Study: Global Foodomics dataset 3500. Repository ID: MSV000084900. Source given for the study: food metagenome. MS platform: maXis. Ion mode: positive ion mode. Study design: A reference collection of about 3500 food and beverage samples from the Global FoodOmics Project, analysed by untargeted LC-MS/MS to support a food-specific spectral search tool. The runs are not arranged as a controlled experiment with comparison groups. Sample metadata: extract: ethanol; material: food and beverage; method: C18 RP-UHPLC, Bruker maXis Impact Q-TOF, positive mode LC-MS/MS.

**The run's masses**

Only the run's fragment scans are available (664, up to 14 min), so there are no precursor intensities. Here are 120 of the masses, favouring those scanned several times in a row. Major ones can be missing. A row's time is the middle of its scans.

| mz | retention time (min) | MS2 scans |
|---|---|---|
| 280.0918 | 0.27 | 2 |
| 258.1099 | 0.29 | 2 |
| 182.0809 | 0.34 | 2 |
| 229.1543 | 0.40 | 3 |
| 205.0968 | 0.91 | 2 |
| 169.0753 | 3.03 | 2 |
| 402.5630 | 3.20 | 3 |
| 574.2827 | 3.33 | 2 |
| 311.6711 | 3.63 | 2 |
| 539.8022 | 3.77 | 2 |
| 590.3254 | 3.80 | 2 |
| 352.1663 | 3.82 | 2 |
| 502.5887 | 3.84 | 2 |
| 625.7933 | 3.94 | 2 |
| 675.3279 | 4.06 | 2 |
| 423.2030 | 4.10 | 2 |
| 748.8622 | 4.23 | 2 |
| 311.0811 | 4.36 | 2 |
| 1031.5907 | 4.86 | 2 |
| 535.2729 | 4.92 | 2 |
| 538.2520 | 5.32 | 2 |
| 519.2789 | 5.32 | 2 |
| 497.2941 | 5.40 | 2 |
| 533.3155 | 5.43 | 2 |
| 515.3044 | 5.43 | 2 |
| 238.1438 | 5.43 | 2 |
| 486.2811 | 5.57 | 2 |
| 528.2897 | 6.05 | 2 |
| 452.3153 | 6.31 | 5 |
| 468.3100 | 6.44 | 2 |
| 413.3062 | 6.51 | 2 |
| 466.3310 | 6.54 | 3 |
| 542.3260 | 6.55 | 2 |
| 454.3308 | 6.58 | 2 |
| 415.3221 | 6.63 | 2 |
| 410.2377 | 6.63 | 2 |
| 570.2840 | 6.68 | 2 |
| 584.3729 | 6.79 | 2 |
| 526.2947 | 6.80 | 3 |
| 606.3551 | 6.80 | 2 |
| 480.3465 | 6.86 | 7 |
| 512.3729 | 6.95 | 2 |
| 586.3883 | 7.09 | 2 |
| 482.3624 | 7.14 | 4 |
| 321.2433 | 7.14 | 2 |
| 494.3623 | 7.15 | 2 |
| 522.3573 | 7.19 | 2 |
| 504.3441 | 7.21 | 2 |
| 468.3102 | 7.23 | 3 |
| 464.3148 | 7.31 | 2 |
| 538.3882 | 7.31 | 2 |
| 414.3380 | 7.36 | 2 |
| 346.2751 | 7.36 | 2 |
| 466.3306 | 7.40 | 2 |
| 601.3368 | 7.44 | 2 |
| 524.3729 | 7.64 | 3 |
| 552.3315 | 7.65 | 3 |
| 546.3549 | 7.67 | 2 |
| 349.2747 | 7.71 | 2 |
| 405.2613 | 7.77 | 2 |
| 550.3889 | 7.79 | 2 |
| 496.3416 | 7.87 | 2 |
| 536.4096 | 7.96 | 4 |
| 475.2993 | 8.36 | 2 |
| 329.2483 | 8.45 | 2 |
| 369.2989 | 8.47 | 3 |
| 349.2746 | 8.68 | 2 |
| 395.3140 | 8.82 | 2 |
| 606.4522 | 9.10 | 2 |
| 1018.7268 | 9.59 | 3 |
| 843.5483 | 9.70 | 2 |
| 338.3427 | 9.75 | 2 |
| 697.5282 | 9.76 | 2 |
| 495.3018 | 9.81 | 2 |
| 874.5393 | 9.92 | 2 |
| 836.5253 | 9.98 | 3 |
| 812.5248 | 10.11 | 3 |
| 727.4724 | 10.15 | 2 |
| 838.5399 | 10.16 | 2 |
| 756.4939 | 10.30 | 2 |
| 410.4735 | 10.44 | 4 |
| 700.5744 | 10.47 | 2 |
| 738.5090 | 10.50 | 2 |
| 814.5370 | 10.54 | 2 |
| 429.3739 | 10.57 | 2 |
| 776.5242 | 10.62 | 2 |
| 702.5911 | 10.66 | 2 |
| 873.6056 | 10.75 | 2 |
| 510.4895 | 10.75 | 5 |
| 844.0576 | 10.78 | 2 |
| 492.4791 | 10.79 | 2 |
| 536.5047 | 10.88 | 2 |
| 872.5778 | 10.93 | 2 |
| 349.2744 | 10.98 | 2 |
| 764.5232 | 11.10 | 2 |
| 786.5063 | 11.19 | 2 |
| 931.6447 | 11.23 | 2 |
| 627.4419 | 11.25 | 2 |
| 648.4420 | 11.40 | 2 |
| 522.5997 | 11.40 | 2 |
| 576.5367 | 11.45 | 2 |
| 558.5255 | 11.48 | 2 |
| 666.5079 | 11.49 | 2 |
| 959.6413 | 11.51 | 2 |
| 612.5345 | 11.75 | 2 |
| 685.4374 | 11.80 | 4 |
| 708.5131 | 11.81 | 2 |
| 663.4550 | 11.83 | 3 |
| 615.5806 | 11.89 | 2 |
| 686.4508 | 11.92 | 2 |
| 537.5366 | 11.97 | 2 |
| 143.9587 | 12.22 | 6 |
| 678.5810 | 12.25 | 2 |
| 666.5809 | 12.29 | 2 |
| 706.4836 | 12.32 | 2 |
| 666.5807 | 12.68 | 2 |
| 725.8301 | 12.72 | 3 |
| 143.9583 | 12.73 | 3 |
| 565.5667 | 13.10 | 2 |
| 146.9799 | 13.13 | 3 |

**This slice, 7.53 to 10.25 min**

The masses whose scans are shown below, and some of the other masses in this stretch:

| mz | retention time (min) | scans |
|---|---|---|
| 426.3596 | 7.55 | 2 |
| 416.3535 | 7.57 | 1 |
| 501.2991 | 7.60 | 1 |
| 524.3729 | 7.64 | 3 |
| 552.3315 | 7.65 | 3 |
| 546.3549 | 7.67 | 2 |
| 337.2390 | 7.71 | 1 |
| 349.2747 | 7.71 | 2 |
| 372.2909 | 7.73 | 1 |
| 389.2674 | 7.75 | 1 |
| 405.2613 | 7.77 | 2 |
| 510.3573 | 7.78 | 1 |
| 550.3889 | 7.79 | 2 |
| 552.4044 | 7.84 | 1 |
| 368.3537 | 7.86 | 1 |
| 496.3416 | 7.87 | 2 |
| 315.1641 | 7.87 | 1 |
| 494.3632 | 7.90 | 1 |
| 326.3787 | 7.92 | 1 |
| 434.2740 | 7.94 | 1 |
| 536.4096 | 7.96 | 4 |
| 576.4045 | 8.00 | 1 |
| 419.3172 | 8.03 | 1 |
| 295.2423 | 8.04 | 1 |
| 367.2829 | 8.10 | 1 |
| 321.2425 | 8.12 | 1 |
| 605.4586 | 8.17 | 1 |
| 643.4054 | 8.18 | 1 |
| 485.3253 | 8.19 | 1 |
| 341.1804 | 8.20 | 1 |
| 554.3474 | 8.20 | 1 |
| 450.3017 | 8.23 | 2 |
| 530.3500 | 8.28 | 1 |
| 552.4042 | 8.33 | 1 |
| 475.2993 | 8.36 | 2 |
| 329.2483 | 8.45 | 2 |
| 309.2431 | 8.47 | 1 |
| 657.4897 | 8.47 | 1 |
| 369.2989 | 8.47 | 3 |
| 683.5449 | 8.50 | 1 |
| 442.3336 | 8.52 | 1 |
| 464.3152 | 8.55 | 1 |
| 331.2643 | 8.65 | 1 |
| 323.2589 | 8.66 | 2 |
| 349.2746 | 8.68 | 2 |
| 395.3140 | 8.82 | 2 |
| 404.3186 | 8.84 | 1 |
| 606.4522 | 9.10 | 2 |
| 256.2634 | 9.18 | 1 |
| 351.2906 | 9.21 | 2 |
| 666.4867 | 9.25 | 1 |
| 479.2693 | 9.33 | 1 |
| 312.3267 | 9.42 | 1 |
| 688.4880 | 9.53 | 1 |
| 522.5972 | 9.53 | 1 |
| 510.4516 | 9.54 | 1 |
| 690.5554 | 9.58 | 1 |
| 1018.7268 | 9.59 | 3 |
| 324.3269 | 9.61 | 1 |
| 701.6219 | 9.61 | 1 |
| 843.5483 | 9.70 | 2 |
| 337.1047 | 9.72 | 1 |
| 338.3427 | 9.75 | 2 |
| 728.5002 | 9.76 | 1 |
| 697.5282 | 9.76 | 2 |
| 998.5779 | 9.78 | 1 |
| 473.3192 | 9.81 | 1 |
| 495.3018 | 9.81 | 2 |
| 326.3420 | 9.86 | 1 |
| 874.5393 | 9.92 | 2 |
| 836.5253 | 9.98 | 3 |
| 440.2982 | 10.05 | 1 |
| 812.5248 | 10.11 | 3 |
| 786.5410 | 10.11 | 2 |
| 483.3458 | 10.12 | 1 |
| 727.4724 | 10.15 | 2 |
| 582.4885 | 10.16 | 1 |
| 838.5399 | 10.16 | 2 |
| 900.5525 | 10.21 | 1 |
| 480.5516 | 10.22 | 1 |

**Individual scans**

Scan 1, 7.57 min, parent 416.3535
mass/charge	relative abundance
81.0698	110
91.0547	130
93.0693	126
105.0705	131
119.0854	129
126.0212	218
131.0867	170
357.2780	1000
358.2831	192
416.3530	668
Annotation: Likely formula C27H46NO2 ([M]+, ion C27H46NO2+). (p = 0.84).
Fragment ions: 416.3530 precursor; 357.2780 C24H37O2+ (loss of C3H9N); 131.0867 C10H11+; 119.0854 C9H11+; 105.0705 C8H9+; 93.0693 C7H9+; 91.0547 C7H7+; 81.0698 C6H9+

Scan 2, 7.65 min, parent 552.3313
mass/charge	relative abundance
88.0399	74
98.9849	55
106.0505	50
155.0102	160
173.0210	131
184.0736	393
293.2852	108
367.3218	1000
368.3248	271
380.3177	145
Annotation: A weak lead: LPS 20:1, C26H50NO9P, [M+H]+. (p = 0.55).
Fragment ions: 380.3177 C23H42NO3+; 367.3218 C23H43O3+; 293.2852 C20H37O+; 184.0736 C5H15NO4P+; 173.0210 C3H10O6P+; 155.0102 C3H8O5P+; 106.0505 C3H8NO3+; 98.9849 H4O4P+; 88.0399 C3H6NO2+

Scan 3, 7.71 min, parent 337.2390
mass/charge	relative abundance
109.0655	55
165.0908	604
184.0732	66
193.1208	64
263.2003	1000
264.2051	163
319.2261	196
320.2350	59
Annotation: Ion formula C20H33O4+; adduct and structure open. (p = 1.00).
Fragment ions: 319.2261 C20H31O3+ (loss of H2O); 263.2003 C17H27O2+ (loss of C3H6O2); 165.0908 C10H13O2+; 109.0655 C7H9O+

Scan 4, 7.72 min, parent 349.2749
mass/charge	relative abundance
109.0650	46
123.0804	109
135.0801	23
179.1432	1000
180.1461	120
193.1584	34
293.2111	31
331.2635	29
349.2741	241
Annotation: Ion formula C22H37O3+; adduct and structure open. (p = 1.00).
Fragment ions: 349.2741 precursor; 179.1432 C12H19O+; 123.0804 C8H11O+; 109.0650 C7H9O+

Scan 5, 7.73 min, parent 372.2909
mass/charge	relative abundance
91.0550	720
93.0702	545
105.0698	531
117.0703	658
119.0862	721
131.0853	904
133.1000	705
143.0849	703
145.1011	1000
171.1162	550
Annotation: Ion formula C24H38NO2+; adduct and structure open. (p = 1.00).
Fragment ions: 171.1162 C13H15+; 145.1011 C11H13+; 143.0849 C11H11+; 131.0853 C10H11+; 119.0862 C9H11+; 117.0703 C9H9+; 105.0698 C8H9+; 93.0702 C7H9+; 91.0550 C7H7+

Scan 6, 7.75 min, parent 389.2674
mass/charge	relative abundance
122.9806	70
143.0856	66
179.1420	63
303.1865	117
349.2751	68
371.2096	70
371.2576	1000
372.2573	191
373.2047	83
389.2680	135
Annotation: Ion formula probably C24H37O4+. The call may need more than this one scan. (p = 0.55).
Fragment ions: 389.2680 precursor; 371.2576 C24H35O3+ (loss of H2O); 179.1420 C12H19O+; 143.0856 C11H11+

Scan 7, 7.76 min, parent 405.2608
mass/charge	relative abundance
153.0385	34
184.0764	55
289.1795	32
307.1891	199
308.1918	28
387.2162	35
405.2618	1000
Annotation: Ion formula probably C22H38NaO5+. This scan alone may not settle the call. (p = 0.66).
Fragment ions: 405.2618 precursor; 289.1795 C16H26NaO3+

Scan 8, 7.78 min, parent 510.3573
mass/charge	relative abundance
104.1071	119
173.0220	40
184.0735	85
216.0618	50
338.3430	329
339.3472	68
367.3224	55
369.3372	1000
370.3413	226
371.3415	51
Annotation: Ion formula C25H53NO7P+; adduct and structure open. (p = 1.00).
Fragment ions: 369.3372 C23H45O3+; 367.3224 C23H43O3+; 338.3430 C22H44NO+; 216.0618 C5H15NO6P+; 184.0735 C5H15NO4P+; 104.1071 C5H14NO+

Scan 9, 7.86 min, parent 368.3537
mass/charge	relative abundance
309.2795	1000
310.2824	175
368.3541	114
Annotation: Likely formula C23H46NO2 ([M]+, ion C23H46NO2+). (p = 0.83).
Fragment ions: 368.3541 precursor; 309.2795 C20H37O2+ (loss of C3H9N)

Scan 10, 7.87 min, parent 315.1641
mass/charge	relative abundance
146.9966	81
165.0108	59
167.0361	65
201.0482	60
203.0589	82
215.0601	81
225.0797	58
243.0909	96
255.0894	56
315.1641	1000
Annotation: Ion formula probably C19H24ClN2+.

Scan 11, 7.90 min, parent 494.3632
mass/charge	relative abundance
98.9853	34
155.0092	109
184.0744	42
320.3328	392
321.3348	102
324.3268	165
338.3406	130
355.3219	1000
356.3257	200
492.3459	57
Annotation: Probably LPE O-20:1, C25H52NO6P, as [M+H]+. This scan alone may not settle the call. (p = 0.72).
Fragment ions: 355.3219 C22H43O3+; 338.3406 C22H44NO+; 324.3268 C21H42NO+; 320.3328 C22H42N+; 184.0744 C5H15NO4P+

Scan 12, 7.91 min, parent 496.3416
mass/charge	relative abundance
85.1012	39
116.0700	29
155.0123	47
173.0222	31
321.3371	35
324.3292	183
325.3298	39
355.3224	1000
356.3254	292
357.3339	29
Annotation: [M+H]+ of LPE 19:0, C24H50NO7P (rule-based lipid annotation).
Fragment ions: 355.3224 C22H43O3+

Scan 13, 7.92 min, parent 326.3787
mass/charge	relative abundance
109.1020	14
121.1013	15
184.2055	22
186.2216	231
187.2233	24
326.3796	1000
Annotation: Ion formula C22H48N+; adduct and structure open. (p = 1.00).
Fragment ions: 326.3796 precursor; 186.2216 C12H28N+; 184.2055 C12H26N+

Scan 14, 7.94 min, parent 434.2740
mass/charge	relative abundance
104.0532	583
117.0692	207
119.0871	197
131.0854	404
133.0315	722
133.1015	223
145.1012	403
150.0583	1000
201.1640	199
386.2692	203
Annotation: [M+H]+ of FA 20:5 amide of methionine, C25H39NO3S; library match, given at the level the spectrum supports. Double-bond position and branching are not determined.
Fragment ions: 386.2692 C24H36NO3+ (loss of CH4S); 201.1640 C15H21+; 150.0583 C5H12NO2S+; 145.1012 C11H13+; 133.1015 C10H13+; 133.0315 C5H9O2S+; 131.0854 C10H11+; 117.0692 C9H9+; 104.0532 C4H10NS+

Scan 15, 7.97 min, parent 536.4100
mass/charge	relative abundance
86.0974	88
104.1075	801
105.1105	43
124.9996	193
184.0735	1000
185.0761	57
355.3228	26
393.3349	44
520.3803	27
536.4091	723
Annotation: A weak lead: LPC O-20:1, C28H58NO6P, [M+H]+. (p = 0.56).
Fragment ions: 536.4091 precursor; 393.3349 C25H45O3+; 184.0735 C5H15NO4P+; 124.9996 C2H6O4P+; 104.1075 C5H14NO+; 86.0974 C5H12N+

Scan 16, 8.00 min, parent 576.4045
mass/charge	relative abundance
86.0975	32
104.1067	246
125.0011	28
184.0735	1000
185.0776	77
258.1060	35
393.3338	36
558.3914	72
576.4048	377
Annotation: [M+H]+ of LPC 22:2, C30H58NO7P (rule-based lipid annotation).
Fragment ions: 576.4048 precursor; 558.3914 C30H57NO6P+ (loss of H2O); 184.0735 C5H15NO4P+; 104.1067 C5H14NO+

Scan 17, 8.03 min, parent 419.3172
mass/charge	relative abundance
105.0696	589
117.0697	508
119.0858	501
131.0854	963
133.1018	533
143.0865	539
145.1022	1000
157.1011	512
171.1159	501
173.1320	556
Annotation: Ion formula probably C26H43O4+. (p = 0.88).
Fragment ions: 173.1320 C13H17+; 171.1159 C13H15+; 157.1011 C12H13+; 145.1022 C11H13+; 143.0865 C11H11+; 133.1018 C10H13+; 131.0854 C10H11+; 119.0858 C9H11+; 117.0697 C9H9+; 105.0696 C8H9+

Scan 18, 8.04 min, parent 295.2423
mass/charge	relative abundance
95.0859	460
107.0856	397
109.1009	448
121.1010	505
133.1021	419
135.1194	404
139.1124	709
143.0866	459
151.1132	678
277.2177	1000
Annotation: By mass alone: 143.0866 C11H11+, 133.1021 C10H13+, 121.1010 C9H13+, 109.1009 C8H13+, 107.0856 C8H11+, 95.0859 C7H11+.

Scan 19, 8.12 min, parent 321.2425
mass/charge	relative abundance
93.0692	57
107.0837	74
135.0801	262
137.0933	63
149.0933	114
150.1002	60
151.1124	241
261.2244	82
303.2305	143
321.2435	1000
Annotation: Ion formula C20H33O3+; adduct and structure open. (p = 1.00).
Fragment ions: 321.2435 precursor; 303.2305 C20H31O2+ (loss of H2O); 151.1124 C10H15O+; 135.0801 C9H11O+; 93.0692 C7H9+
Structure candidates for C20H32O3 [M+H]+, most likely first: 12,15-Epoxy-13,14-dimethyloctadeca-12,14,16-trienoic acid, CC=Cc1oc(CCCCCCCCCCC(=O)O)c(C)c1C, p=0.44; 6-Oxocativic acid, CC1=CC(=O)C2C(C)(C)CCCC2(C)C1CCC(C)CC(=O)O, p=0.07; none of these, p=0.49

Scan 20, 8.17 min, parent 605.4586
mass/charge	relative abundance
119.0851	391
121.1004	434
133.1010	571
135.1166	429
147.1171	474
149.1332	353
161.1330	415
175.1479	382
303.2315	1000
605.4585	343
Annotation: Ion formula probably C40H61O4+. (p = 0.80).
Fragment ions: 605.4585 precursor; 303.2315 C20H31O2+; 175.1479 C13H19+; 161.1330 C12H17+; 149.1332 C11H17+; 147.1171 C11H15+; 135.1166 C10H15+; 133.1010 C10H13+; 121.1004 C9H13+; 119.0851 C9H11+

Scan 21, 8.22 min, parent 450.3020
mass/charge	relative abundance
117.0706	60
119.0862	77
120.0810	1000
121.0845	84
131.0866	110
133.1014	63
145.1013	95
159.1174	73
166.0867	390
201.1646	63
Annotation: FA 20:5 amide of phenylalanine, C29H39NO3, [M+H]+ (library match).
Fragment ions: 201.1646 C15H21+; 166.0867 C9H12NO2+; 159.1174 C12H15+; 145.1013 C11H13+; 133.1014 C10H13+; 131.0866 C10H11+; 120.0810 C8H10N+; 119.0862 C9H11+; 117.0706 C9H9+

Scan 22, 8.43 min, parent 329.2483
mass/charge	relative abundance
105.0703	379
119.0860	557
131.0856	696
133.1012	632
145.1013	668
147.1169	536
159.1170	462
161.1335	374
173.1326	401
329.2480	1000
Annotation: C22H32O2, seen as [M+H]+: FA 22:6.
Fragment ions: 329.2480 precursor; 173.1326 C13H17+; 161.1335 C12H17+; 159.1170 C12H15+; 147.1169 C11H15+; 145.1013 C11H13+; 133.1012 C10H13+; 131.0856 C10H11+; 119.0860 C9H11+; 105.0703 C8H9+

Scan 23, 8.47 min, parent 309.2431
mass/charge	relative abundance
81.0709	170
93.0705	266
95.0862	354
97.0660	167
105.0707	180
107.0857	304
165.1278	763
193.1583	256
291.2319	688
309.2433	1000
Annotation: Likely formula C19H32O3 ([M+H]+, ion C19H33O3+). (p = 0.74).
Fragment ions: 309.2433 precursor; 291.2319 C19H31O2+ (loss of H2O); 193.1583 C13H21O+; 165.1278 C11H17O+; 107.0857 C8H11+; 105.0707 C8H9+; 97.0660 C6H9O+; 95.0862 C7H11+; 93.0705 C7H9+; 81.0709 C6H9+

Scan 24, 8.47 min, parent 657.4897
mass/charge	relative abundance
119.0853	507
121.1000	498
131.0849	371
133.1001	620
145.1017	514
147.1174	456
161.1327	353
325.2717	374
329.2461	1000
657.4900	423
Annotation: Comes out with scan 22, and the two masses fit one molecule, C22H32O2, as [M+H]+ there and [2M+H]+ here. That would make the ion C44H65O4+.
Fragment ions: 657.4900 precursor; 329.2461 C22H33O2+; 325.2717 C20H37O3+; 161.1327 C12H17+; 147.1174 C11H15+; 145.1017 C11H13+; 133.1001 C10H13+; 131.0849 C10H11+; 119.0853 C9H11+

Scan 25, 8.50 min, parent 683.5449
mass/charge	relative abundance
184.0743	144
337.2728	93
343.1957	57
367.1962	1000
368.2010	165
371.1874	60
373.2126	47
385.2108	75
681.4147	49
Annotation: Ion formula C38H76NaO8+; adduct and structure open. This scan alone may not settle the call. Some main peaks are unassigned, so the spectrum may be mixed.

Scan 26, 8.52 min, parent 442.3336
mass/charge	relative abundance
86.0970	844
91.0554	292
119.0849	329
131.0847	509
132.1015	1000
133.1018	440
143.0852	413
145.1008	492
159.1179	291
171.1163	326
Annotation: C28H43NO3, seen as [M+H]+: FA 22:6 amide of leucine.
Fragment ions: 171.1163 C13H15+; 159.1179 C12H15+; 145.1008 C11H13+; 143.0852 C11H11+; 133.1018 C10H13+; 132.1015 C6H14NO2+; 131.0847 C10H11+; 119.0849 C9H11+; 91.0554 C7H7+; 86.0970 C5H12N+

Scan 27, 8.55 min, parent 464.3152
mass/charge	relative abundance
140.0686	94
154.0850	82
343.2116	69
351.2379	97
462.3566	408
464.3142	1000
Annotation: Comes out with scan 26, and the two masses fit one molecule, C28H43NO3, as [M+H]+ there and [M+Na]+ here. So this ion is probably C28H43NNaO3+.

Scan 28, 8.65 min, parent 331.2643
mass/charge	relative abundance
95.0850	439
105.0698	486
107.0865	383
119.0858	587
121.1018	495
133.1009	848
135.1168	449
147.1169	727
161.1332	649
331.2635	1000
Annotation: Ion formula C22H35O2+; adduct and structure open. (p = 1.00).
Fragment ions: 331.2635 precursor; 161.1332 C12H17+; 147.1169 C11H15+; 135.1168 C10H15+; 133.1009 C10H13+; 121.1018 C9H13+; 119.0858 C9H11+; 107.0865 C8H11+; 105.0698 C8H9+; 95.0850 C7H11+

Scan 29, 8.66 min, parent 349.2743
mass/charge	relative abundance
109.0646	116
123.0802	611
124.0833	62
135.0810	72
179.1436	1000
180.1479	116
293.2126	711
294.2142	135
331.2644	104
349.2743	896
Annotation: Ion formula C22H37O3+; adduct and structure open. (p = 0.99).
Fragment ions: 349.2743 precursor; 331.2644 C22H35O2+ (loss of H2O); 293.2126 C18H29O3+ (loss of C4H8); 179.1436 C12H19O+; 135.0810 C9H11O+; 123.0802 C8H11O+; 109.0646 C7H9O+

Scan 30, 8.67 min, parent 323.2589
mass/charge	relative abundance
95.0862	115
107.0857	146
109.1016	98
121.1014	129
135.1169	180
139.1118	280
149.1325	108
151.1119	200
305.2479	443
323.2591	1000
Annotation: Likely formula C20H34O3 ([M+H]+, ion C20H35O3+). (p = 0.98).
Fragment ions: 323.2591 precursor; 305.2479 C20H33O2+ (loss of H2O); 151.1119 C10H15O+; 149.1325 C11H17+; 139.1118 C9H15O+; 135.1169 C10H15+; 121.1014 C9H13+; 109.1016 C8H13+; 107.0857 C8H11+; 95.0862 C7H11+
Structure candidates for C20H34O3 [M+H]+, most likely first: CCCc1oc(CCCCCCCCCCC(=O)O)c(C)c1C, p=0.47; CC1=C(CCC(C)CCCC(C)CC(=O)O)C(C)(C)CCC1=O, p=0.04; none of these, p=0.49

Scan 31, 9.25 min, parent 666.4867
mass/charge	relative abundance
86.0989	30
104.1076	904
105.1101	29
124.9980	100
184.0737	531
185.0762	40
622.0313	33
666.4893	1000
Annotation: Ion formula probably C38H69NO6P+. (p = 0.86).
Fragment ions: 666.4893 precursor; 184.0737 C5H15NO4P+; 104.1076 C5H14NO+

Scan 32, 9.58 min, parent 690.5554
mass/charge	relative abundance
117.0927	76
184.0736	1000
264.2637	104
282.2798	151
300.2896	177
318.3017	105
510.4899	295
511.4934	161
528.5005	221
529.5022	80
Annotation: Losses from the precursor: C6H10O5 to 528.5005, C6H12O6 to 510.4899.

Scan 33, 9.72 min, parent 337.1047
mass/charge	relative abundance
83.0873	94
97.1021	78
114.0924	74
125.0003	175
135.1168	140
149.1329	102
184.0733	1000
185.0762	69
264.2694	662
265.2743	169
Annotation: By mass alone: 149.1329 C11H17+, 135.1168 C10H15+, 114.0924 C6H12NO+, 97.1021 C7H13+.

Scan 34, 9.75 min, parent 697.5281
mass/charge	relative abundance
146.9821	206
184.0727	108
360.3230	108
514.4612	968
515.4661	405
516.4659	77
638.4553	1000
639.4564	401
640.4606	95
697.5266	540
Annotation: Likely formula C37H75N2O6P ([M+Na]+, ion C37H75N2NaO6P+). (p = 0.98).
Fragment ions: 697.5266 precursor; 638.4553 C34H66NNaO6P+ (loss of C3H9N); 360.3230 C22H43NNaO+; 146.9821 C2H5NaO4P+

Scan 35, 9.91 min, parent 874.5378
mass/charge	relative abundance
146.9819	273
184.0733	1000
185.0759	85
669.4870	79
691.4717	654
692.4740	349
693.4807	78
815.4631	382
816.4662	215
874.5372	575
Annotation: Ion formula C50H78NNaO8P+; adduct and structure open. (p = 0.97).
Fragment ions: 874.5372 precursor; 816.4662 C47H70NaO8P+•; 815.4631 C47H69NaO8P+ (loss of C3H9N); 146.9819 C2H5NaO4P+

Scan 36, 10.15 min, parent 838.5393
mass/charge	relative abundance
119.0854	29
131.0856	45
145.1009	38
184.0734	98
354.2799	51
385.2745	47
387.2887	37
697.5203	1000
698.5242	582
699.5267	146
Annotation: Ion formula C49H77NO8P+; adduct and structure open. (p = 0.98). Class: Glycerophospholipids.
Fragment ions: 697.5203 C47H69O4+; 385.2745 C25H37O3+; 354.2799 C24H36NO+; 184.0734 C5H15NO4P+; 131.0856 C10H11+

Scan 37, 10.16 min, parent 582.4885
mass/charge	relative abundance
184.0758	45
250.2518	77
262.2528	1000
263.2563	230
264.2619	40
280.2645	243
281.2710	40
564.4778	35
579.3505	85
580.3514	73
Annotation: Likely formula C38H63NO3 ([M+H]+, ion C38H64NO3+). (p = 0.91).
Fragment ions: 280.2645 C18H34NO+; 262.2528 C18H32N+; 250.2518 C17H32N+; 184.0758 C12H10NO+

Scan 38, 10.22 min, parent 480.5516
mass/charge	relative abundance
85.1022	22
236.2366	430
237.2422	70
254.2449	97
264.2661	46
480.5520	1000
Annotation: Ion formula probably C33H70N+.

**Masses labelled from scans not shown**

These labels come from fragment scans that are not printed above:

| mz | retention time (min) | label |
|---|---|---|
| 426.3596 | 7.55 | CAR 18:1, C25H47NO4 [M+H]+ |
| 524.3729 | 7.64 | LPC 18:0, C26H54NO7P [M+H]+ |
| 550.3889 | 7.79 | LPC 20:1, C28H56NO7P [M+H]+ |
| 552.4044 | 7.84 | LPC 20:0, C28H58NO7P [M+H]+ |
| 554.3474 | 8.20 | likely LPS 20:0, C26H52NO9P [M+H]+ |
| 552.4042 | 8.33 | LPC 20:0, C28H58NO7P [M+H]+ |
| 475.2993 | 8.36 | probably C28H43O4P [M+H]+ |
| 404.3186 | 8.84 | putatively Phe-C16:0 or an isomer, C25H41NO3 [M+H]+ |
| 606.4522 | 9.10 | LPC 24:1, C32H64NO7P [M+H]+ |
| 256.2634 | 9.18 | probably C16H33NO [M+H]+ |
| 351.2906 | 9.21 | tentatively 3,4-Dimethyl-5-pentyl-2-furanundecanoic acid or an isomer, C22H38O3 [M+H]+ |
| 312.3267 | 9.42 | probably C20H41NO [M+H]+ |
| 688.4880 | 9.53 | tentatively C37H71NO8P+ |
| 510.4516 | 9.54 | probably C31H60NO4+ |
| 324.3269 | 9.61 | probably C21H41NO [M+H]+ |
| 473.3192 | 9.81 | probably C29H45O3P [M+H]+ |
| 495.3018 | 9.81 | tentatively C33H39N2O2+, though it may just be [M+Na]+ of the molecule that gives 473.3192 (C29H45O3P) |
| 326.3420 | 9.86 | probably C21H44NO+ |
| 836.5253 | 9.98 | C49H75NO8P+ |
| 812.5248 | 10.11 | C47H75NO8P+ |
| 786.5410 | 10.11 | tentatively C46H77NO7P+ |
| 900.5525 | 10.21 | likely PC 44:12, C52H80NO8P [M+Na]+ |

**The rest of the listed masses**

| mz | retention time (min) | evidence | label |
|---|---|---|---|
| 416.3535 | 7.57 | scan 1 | probably C27H46NO2 [M]+ |
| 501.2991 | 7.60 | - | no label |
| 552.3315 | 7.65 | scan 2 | tentatively LPS 20:1, C26H50NO9P [M+H]+ |
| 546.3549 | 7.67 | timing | probably [M+Na]+ of the molecule that gives 524.3729 (LPC 18:0) |
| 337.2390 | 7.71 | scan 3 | C20H33O4+ |
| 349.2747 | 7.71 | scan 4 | C22H37O3+ |
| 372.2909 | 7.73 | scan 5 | C24H38NO2+ |
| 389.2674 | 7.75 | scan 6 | tentatively C24H37O4+ |
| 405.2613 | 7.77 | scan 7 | tentatively C22H38NaO5+ |
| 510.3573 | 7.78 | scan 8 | C25H53NO7P+ |
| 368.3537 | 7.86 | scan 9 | probably C23H46NO2 [M]+ |
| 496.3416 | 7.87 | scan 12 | LPE 19:0, C24H50NO7P [M+H]+ |
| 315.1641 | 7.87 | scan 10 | tentatively C19H24ClN2+ |
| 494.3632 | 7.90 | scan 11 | likely LPE O-20:1, C25H52NO6P [M+H]+ |
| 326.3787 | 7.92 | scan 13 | C22H48N+ |
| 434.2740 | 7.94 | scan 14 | putatively FA 20:5 amide of methionine, C25H39NO3S [M+H]+ |
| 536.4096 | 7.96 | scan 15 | tentatively LPC O-20:1, C28H58NO6P [M+H]+ |
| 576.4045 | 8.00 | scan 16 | LPC 22:2, C30H58NO7P [M+H]+ |
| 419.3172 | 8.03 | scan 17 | tentatively C26H43O4+ |
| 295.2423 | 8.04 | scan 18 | no label |
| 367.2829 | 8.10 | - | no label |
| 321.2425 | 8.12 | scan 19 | C20H33O3+ |
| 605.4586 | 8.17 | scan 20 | tentatively C40H61O4+ |
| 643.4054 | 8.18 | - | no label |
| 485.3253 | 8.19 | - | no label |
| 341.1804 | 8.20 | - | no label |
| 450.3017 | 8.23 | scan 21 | putatively FA 20:5 amide of phenylalanine, C29H39NO3 [M+H]+ |
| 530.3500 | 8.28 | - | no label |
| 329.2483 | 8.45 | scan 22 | putatively FA 22:6, C22H32O2 [M+H]+ |
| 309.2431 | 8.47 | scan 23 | probably C19H32O3 [M+H]+ |
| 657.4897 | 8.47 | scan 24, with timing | probably [2M+H]+ of the molecule that gives 329.2483 (putatively FA 22:6) |
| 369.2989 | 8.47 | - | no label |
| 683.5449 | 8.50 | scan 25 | probably C38H76NaO8+ (the spectrum may be mixed) |
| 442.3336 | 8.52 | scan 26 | putatively FA 22:6 amide of leucine, C28H43NO3 [M+H]+ |
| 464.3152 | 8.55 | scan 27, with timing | probably [M+Na]+ of the molecule that gives 442.3336 (putatively FA 22:6 amide of leucine) |
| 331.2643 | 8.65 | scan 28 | C22H35O2+ |
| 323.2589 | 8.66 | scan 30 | probably C20H34O3 [M+H]+ |
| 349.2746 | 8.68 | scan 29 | C22H37O3+ |
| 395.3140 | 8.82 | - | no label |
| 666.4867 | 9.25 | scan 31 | tentatively C38H69NO6P+ |
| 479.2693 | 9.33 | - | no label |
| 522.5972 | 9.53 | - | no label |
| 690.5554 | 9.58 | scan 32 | no label |
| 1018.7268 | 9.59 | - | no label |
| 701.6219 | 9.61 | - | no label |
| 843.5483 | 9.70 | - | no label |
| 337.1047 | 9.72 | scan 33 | no label |
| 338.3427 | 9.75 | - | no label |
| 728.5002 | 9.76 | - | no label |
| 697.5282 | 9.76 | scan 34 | probably C37H75N2O6P [M+Na]+ |
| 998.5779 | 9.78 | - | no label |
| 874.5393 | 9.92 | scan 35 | C50H78NNaO8P+ |
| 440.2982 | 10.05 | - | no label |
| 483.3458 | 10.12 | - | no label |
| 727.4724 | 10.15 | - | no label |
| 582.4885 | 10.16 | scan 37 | probably C38H63NO3 [M+H]+ |
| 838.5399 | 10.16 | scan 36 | C49H77NO8P+ |
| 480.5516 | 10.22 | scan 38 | tentatively C33H70N+ |

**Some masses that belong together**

- At 7.64 min, 2 masses probably come from one molecule, LPC 18:0 (C26H54NO7P): 524.3729 [M+H]+ and 546.3549 [M+Na]+.
- At 8.45 min, 2 masses probably come from one molecule, putatively FA 22:6 (C22H32O2): 329.2483 [M+H]+ and 657.4897 [2M+H]+.
- At 8.52 min, 2 masses probably come from one molecule, putatively FA 22:6 amide of leucine (C28H43NO3): 442.3336 [M+H]+ and 464.3152 [M+Na]+.